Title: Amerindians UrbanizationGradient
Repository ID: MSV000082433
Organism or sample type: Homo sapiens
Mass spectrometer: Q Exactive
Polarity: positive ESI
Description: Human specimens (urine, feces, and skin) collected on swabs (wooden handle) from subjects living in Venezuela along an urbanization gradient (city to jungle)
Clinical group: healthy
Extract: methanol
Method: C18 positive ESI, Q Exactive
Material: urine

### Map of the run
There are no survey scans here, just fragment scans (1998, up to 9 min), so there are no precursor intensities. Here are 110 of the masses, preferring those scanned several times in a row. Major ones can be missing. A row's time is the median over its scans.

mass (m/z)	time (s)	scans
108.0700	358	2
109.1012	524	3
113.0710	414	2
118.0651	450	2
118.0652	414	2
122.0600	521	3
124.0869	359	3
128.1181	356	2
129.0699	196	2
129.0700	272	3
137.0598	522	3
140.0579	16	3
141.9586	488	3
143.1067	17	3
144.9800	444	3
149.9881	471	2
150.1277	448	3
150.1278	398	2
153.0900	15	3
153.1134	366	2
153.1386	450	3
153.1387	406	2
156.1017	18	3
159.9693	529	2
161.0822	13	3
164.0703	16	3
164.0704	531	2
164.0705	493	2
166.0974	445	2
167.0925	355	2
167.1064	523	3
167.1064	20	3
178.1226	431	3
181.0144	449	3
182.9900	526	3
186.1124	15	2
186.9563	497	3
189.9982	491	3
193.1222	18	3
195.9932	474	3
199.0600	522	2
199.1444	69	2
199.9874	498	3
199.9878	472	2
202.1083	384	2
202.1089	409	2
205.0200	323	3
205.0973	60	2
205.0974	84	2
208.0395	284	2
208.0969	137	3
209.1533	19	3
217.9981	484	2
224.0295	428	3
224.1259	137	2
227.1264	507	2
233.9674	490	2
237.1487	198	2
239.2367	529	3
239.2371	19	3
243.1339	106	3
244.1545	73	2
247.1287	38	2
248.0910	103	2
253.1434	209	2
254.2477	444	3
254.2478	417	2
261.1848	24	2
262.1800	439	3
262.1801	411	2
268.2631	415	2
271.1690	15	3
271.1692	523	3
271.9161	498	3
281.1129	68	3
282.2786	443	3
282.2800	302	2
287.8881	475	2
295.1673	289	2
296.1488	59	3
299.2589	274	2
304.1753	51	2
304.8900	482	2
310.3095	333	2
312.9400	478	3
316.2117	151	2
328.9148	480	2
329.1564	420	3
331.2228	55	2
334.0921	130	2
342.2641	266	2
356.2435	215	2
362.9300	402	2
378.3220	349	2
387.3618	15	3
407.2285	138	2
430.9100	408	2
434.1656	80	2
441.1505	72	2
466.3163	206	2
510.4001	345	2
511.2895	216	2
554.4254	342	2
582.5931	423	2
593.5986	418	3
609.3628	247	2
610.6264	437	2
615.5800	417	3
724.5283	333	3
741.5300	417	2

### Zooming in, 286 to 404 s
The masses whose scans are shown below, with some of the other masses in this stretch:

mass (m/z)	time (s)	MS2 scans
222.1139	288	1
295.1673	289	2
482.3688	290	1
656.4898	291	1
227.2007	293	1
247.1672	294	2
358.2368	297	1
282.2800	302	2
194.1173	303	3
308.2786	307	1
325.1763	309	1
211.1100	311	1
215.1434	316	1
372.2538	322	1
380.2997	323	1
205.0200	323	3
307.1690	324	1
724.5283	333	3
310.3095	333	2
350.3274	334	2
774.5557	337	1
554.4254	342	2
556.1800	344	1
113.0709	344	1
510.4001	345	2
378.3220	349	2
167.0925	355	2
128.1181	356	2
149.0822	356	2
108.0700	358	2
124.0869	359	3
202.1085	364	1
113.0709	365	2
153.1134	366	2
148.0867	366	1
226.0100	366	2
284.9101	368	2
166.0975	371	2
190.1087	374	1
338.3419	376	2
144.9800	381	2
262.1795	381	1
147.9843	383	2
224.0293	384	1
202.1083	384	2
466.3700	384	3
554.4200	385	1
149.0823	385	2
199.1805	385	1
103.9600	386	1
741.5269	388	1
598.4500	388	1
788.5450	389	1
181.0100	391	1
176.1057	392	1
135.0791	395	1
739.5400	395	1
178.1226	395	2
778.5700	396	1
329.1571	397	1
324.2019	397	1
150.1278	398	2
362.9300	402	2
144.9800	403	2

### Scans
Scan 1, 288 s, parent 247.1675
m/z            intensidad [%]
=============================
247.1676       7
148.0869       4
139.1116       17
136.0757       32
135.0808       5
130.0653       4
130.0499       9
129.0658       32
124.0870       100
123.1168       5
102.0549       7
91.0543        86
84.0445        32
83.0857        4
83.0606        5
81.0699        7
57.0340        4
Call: The ion at 124.0870 would be the monomer if this is a proton-bound dimer. By mass alone: 124.0870 C6H10N3+, 123.1168 C9H15+, 91.0543 C7H7+, 81.0699 C6H9+. Commonly read as 91.0543 (benzyl or tropylium), though other structures fit.

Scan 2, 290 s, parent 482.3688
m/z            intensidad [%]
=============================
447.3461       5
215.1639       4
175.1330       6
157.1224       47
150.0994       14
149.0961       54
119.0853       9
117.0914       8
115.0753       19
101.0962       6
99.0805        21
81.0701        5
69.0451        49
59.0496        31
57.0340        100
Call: Ion formula probably C24H52NO8+.
Possible structures for C24H48O8 [M+NH4]+ (probability):
C=CCOCC(C)OCC(C)OCC(C)OCC(C)OCC(C)OCC(C)OCC(C)O (in silico) 0.15
something else 0.85
Fragment ions:
215.1639 = C12H23O3+
175.1330 = C9H19O3+
157.1224 = C9H17O2+
149.0961 = C10H13O+
119.0853 = C9H11+
117.0914 = C6H13O2+
115.0753 = C6H11O2+
101.0962 = C6H13O+
99.0805 = C6H11O+
81.0701 = C6H9+
59.0496 = C3H7O+
57.0340 = C3H5O+

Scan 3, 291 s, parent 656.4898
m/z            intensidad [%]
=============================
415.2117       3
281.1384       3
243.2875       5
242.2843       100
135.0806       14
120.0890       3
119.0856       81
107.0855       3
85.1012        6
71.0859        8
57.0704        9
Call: By mass alone: 135.0806 C9H11O+, 119.0856 C9H11+, 85.1012 C6H13+, 71.0859 C5H11+, 57.0704 C4H9+. Tentative formulas, best first: C40H66NO6+ 0.50.

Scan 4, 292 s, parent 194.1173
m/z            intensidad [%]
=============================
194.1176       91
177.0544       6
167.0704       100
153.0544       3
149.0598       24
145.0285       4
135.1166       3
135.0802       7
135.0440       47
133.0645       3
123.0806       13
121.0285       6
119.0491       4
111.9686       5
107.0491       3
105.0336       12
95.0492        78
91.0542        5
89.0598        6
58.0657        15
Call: C11H16NO2+; most likely C11H15NO2 as [M+H]+. No structure assigned.
Fragment ions:
194.1176 = C11H16NO2+ precursor
149.0598 = C9H9O2+ (C2H7N lost)
135.0802 = C9H11O+ (C2H5NO lost)
135.0440 = C8H7O2+ (C3H9N lost)
123.0806 = C8H11O+ (C3H5NO lost)
121.0285 = C7H5O2+ (C4H11N lost)
119.0491 = C8H7O+ (C3H9NO lost)
105.0336 = C7H5O+ (C4H11NO lost)
95.0492 = C6H7O+ (C5H9NO lost)
91.0542 = C7H7+
58.0657 = C3H8N+

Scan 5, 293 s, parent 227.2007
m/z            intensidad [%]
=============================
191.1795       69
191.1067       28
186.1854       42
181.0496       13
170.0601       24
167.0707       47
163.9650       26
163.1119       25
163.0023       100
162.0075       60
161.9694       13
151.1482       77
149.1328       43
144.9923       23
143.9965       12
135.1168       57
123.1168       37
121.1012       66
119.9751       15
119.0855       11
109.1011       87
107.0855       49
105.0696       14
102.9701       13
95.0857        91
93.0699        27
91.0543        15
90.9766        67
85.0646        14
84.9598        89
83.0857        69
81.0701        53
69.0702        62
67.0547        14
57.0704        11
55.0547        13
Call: C14H27O2+; most likely C14H26O2 as [M+H]+. No structure assigned.
Fragment ions:
191.1795 = C14H23+ (2 H2O lost)
151.1482 = C11H19+ (C3H8O2 lost)
149.1328 = C11H17+
123.1168 = C9H15+
121.1012 = C9H13+
119.0855 = C9H11+
109.1011 = C8H13+
107.0855 = C8H11+
105.0696 = C8H9+
95.0857 = C7H11+
93.0699 = C7H9+
91.0543 = C7H7+
85.0646 = C5H9O+
83.0857 = C6H11+
81.0701 = C6H9+
69.0702 = C5H9+
67.0547 = C5H7+
57.0704 = C4H9+
55.0547 = C4H7+

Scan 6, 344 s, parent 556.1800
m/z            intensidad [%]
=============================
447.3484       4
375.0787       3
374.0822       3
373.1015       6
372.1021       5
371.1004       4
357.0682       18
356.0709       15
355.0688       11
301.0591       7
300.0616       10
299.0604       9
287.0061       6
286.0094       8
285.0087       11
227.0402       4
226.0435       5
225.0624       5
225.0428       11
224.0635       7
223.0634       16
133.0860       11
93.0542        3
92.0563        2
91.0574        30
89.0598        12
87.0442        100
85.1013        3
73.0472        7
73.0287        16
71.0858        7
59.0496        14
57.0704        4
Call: By mass alone: 133.0860 C6H13O3+, 89.0598 C4H9O2+, 87.0442 C4H7O2+, 73.0287 C3H5O2+, 71.0858 C5H11+, 59.0496 C3H7O+.

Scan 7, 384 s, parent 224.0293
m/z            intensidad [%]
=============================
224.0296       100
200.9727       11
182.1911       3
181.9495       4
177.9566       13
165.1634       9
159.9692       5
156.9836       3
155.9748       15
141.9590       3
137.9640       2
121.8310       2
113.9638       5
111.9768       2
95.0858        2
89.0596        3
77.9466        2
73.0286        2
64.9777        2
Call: Likely inorganic or metal-containing ion.

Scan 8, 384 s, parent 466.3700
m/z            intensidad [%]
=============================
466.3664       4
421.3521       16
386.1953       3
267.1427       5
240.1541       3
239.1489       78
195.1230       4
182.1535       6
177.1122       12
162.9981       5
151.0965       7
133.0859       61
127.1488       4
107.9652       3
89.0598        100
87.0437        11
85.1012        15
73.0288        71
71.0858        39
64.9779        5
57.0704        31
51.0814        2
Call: By mass alone: 89.0598 C4H9O2+, 87.0437 C4H7O2+, 85.1012 C6H13+, 73.0288 C3H5O2+, 71.0858 C5H11+, 57.0704 C4H9+. Commonly read as 89.0598 (polyethylene glycol unit), though other structures fit.

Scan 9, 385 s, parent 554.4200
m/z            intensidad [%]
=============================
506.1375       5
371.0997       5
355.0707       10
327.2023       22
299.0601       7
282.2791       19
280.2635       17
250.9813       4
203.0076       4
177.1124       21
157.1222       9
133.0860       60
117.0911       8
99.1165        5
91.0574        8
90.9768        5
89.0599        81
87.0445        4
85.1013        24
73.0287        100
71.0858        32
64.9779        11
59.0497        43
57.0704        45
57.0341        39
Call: By mass alone: 133.0860 C6H13O3+, 117.0911 C6H13O2+, 89.0599 C4H9O2+, 85.1013 C6H13+, 73.0287 C3H5O2+, 71.0858 C5H11+, 59.0497 C3H7O+, 57.0704 C4H9+, 57.0341 C3H5O+. Commonly read as 133.0860 (polyethylene glycol unit), 89.0599 (polyethylene glycol unit), though other structures fit.

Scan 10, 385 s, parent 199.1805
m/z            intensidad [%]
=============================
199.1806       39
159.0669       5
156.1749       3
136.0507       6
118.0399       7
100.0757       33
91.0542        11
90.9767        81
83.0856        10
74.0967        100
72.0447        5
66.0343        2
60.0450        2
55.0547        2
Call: C11H23N2O+; most likely C11H22N2O as [M+H]+. No structure assigned. Likely class: Organic carbonic acids and derivatives.
Possible structures for C11H22N2O [M+H]+ (probability):
3-cyclohexyl-1,1-diethylurea, CCN(CC)C(=O)NC1CCCCC1 0.37
something else 0.63
Fragment ions:
199.1806 = C11H23N2O+ precursor
100.0757 = C5H10NO+ (C6H13N lost)
91.0542 = C7H7+
83.0856 = C6H11+
74.0967 = C4H12N+
72.0447 = C3H6NO+

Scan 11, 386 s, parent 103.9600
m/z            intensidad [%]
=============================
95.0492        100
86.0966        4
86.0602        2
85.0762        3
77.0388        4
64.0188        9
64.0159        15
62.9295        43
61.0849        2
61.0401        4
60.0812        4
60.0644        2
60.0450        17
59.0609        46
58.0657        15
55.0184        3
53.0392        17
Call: No annotation.

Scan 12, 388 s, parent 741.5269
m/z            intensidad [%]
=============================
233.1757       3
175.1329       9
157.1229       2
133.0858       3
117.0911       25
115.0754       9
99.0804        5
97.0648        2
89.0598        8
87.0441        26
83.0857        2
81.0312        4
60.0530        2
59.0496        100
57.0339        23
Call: By mass alone: 117.0911 C6H13O2+, 115.0754 C6H11O2+, 99.0804 C6H11O+, 89.0598 C4H9O2+, 87.0441 C4H7O2+, 59.0496 C3H7O+, 57.0339 C3H5O+. Tentative formulas, best first: C38H78O11P+ 0.34; C40H73N2O10+ 0.13; C43H74NaO8+ 0.09.

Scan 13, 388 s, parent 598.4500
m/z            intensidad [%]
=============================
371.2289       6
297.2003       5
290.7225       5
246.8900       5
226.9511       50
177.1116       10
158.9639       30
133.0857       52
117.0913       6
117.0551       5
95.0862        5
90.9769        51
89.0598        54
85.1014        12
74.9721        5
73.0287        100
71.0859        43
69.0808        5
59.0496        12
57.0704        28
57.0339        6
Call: C30H64NO10+; most likely C30H60O10 as [M+NH4]+. No structure assigned. A better scan would help confirm this.
Possible structures for C30H60O10 [M+NH4]+ (probability):
CCCCCCCCCCCCCC(=O)OCCOCCOCCOCCOCCOCCOCCOCCO 0.34
something else 0.66
Fragment ions:
371.2289 = C16H35O9+
177.1116 = C8H17O4+
133.0857 = C6H13O3+
117.0913 = C6H13O2+
117.0551 = C5H9O3+
95.0862 = C7H11+
89.0598 = C4H9O2+
85.1014 = C6H13+
73.0287 = C3H5O2+
71.0859 = C5H11+
59.0496 = C3H7O+
57.0704 = C4H9+
57.0339 = C3H5O+

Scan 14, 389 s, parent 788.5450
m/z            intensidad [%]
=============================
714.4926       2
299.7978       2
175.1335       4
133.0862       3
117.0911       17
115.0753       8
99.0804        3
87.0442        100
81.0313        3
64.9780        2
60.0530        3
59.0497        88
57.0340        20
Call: By mass alone: 117.0911 C6H13O2+, 87.0442 C4H7O2+, 59.0497 C3H7O+, 57.0340 C3H5O+.

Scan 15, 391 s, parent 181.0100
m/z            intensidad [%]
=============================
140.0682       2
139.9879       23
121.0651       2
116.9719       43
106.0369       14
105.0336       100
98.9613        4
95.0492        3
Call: Likely inorganic or metal-containing ion. A better scan would help confirm this.

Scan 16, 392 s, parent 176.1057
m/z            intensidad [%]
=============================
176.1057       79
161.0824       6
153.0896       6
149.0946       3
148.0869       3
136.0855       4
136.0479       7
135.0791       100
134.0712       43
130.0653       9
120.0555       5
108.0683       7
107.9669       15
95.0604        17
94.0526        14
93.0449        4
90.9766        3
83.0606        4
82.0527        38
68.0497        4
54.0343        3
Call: By mass alone: 161.0824 C8H9N4+, 134.0712 C7H8N3+, 130.0653 C9H8N+.

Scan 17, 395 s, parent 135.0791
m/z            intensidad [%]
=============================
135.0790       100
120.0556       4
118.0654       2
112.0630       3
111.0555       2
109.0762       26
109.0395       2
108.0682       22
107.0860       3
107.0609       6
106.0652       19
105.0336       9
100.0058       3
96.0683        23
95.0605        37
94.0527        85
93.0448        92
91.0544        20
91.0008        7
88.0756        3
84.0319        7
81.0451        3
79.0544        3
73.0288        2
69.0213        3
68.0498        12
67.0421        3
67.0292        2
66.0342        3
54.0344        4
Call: Precursor loses HCN to 108.0682. By mass alone: 107.0609 C6H7N2+, 106.0652 C7H8N+, 95.0605 C5H7N2+, 93.0448 C5H5N2+, 91.0544 C7H7+, 68.0498 C4H6N+. Commonly read as 91.0544 (benzyl or tropylium), though other structures fit.

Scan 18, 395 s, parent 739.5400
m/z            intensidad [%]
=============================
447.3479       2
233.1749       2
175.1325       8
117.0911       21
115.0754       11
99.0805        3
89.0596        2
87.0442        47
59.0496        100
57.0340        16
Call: By mass alone: 117.0911 C6H13O2+, 115.0754 C6H11O2+, 87.0442 C4H7O2+, 59.0496 C3H7O+, 57.0340 C3H5O+. Tentative formulas, best first: C48H71N2O4+ 0.15; C41H76N2O7P+ 0.13.

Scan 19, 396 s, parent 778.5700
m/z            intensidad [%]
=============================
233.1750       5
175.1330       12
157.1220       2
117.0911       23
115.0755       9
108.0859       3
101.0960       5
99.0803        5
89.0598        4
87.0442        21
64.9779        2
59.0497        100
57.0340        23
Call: By mass alone: 117.0911 C6H13O2+, 115.0755 C6H11O2+, 87.0442 C4H7O2+, 59.0497 C3H7O+, 57.0340 C3H5O+.

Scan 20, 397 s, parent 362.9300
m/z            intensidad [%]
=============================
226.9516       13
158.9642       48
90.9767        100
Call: Likely salt cluster ion.

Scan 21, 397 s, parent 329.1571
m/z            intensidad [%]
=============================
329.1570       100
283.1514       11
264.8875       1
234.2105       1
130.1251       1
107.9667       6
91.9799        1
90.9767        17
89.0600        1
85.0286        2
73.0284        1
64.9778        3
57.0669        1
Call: Ion formula probably C14H26NaO7+. This ion alone may not settle the call.

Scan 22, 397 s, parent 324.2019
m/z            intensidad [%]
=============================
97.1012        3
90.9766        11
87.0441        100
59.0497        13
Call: C14H30NO7+; most likely C14H26O7 as [M+NH4]+. No structure assigned.
Fragment ions:
87.0441 = C4H7O2+
59.0497 = C3H7O+

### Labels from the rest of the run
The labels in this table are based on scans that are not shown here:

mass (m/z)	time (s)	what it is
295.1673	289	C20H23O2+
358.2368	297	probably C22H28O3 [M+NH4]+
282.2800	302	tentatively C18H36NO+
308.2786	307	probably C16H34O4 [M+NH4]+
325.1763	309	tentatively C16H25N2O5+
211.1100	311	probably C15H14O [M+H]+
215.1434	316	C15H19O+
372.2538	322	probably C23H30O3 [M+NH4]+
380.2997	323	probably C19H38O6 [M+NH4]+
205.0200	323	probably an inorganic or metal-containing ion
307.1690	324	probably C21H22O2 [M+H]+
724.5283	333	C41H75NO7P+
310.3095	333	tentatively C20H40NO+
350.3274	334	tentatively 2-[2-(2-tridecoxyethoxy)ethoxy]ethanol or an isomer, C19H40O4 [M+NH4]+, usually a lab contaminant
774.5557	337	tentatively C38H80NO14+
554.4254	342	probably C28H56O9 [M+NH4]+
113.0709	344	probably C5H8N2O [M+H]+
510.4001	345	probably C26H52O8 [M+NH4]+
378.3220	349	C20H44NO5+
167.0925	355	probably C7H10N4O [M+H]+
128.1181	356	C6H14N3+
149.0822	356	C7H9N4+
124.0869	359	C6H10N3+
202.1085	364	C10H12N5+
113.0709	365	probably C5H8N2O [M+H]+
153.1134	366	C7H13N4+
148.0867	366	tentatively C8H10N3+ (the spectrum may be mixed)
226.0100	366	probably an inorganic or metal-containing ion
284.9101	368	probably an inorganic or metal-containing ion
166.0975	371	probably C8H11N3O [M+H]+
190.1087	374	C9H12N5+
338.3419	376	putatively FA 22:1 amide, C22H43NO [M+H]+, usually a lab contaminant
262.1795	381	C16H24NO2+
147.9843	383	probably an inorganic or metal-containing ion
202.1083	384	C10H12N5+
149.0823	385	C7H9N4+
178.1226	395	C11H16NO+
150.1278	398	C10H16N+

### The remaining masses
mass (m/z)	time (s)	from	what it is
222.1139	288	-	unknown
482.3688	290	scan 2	tentatively C24H52NO8+
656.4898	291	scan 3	unknown
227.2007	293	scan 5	probably C14H26O2 [M+H]+
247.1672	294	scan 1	unknown
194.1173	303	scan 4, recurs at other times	probably C11H15NO2 [M+H]+ (perhaps background, or a peak's tail)
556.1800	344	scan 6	unknown
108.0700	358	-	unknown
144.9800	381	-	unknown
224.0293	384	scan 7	probably an inorganic or metal-containing ion
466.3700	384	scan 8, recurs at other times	unknown (perhaps background, or a peak's tail)
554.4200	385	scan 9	unknown
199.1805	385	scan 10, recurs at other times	probably C11H22N2O [M+H]+ (perhaps background, or a peak's tail)
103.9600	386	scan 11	unknown
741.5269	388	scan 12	unknown
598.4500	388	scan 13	probably C30H60O10 [M+NH4]+
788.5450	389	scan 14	unknown
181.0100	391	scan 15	probably an inorganic or metal-containing ion
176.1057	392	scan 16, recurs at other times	unknown (perhaps background, or a peak's tail)
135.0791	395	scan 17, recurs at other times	unknown (perhaps background, or a peak's tail)
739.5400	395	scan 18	unknown
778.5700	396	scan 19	unknown
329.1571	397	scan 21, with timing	probably [M+Na]+ of the molecule that gives 324.2019 (C14H26O7)
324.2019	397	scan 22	probably C14H26O7 [M+NH4]+
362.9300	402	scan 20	probably a salt cluster ion
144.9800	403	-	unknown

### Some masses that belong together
- At 397 s, 2 masses probably come from one molecule, C14H26O7: 324.2019 [M+NH4]+ and 329.1571 [M+Na]+.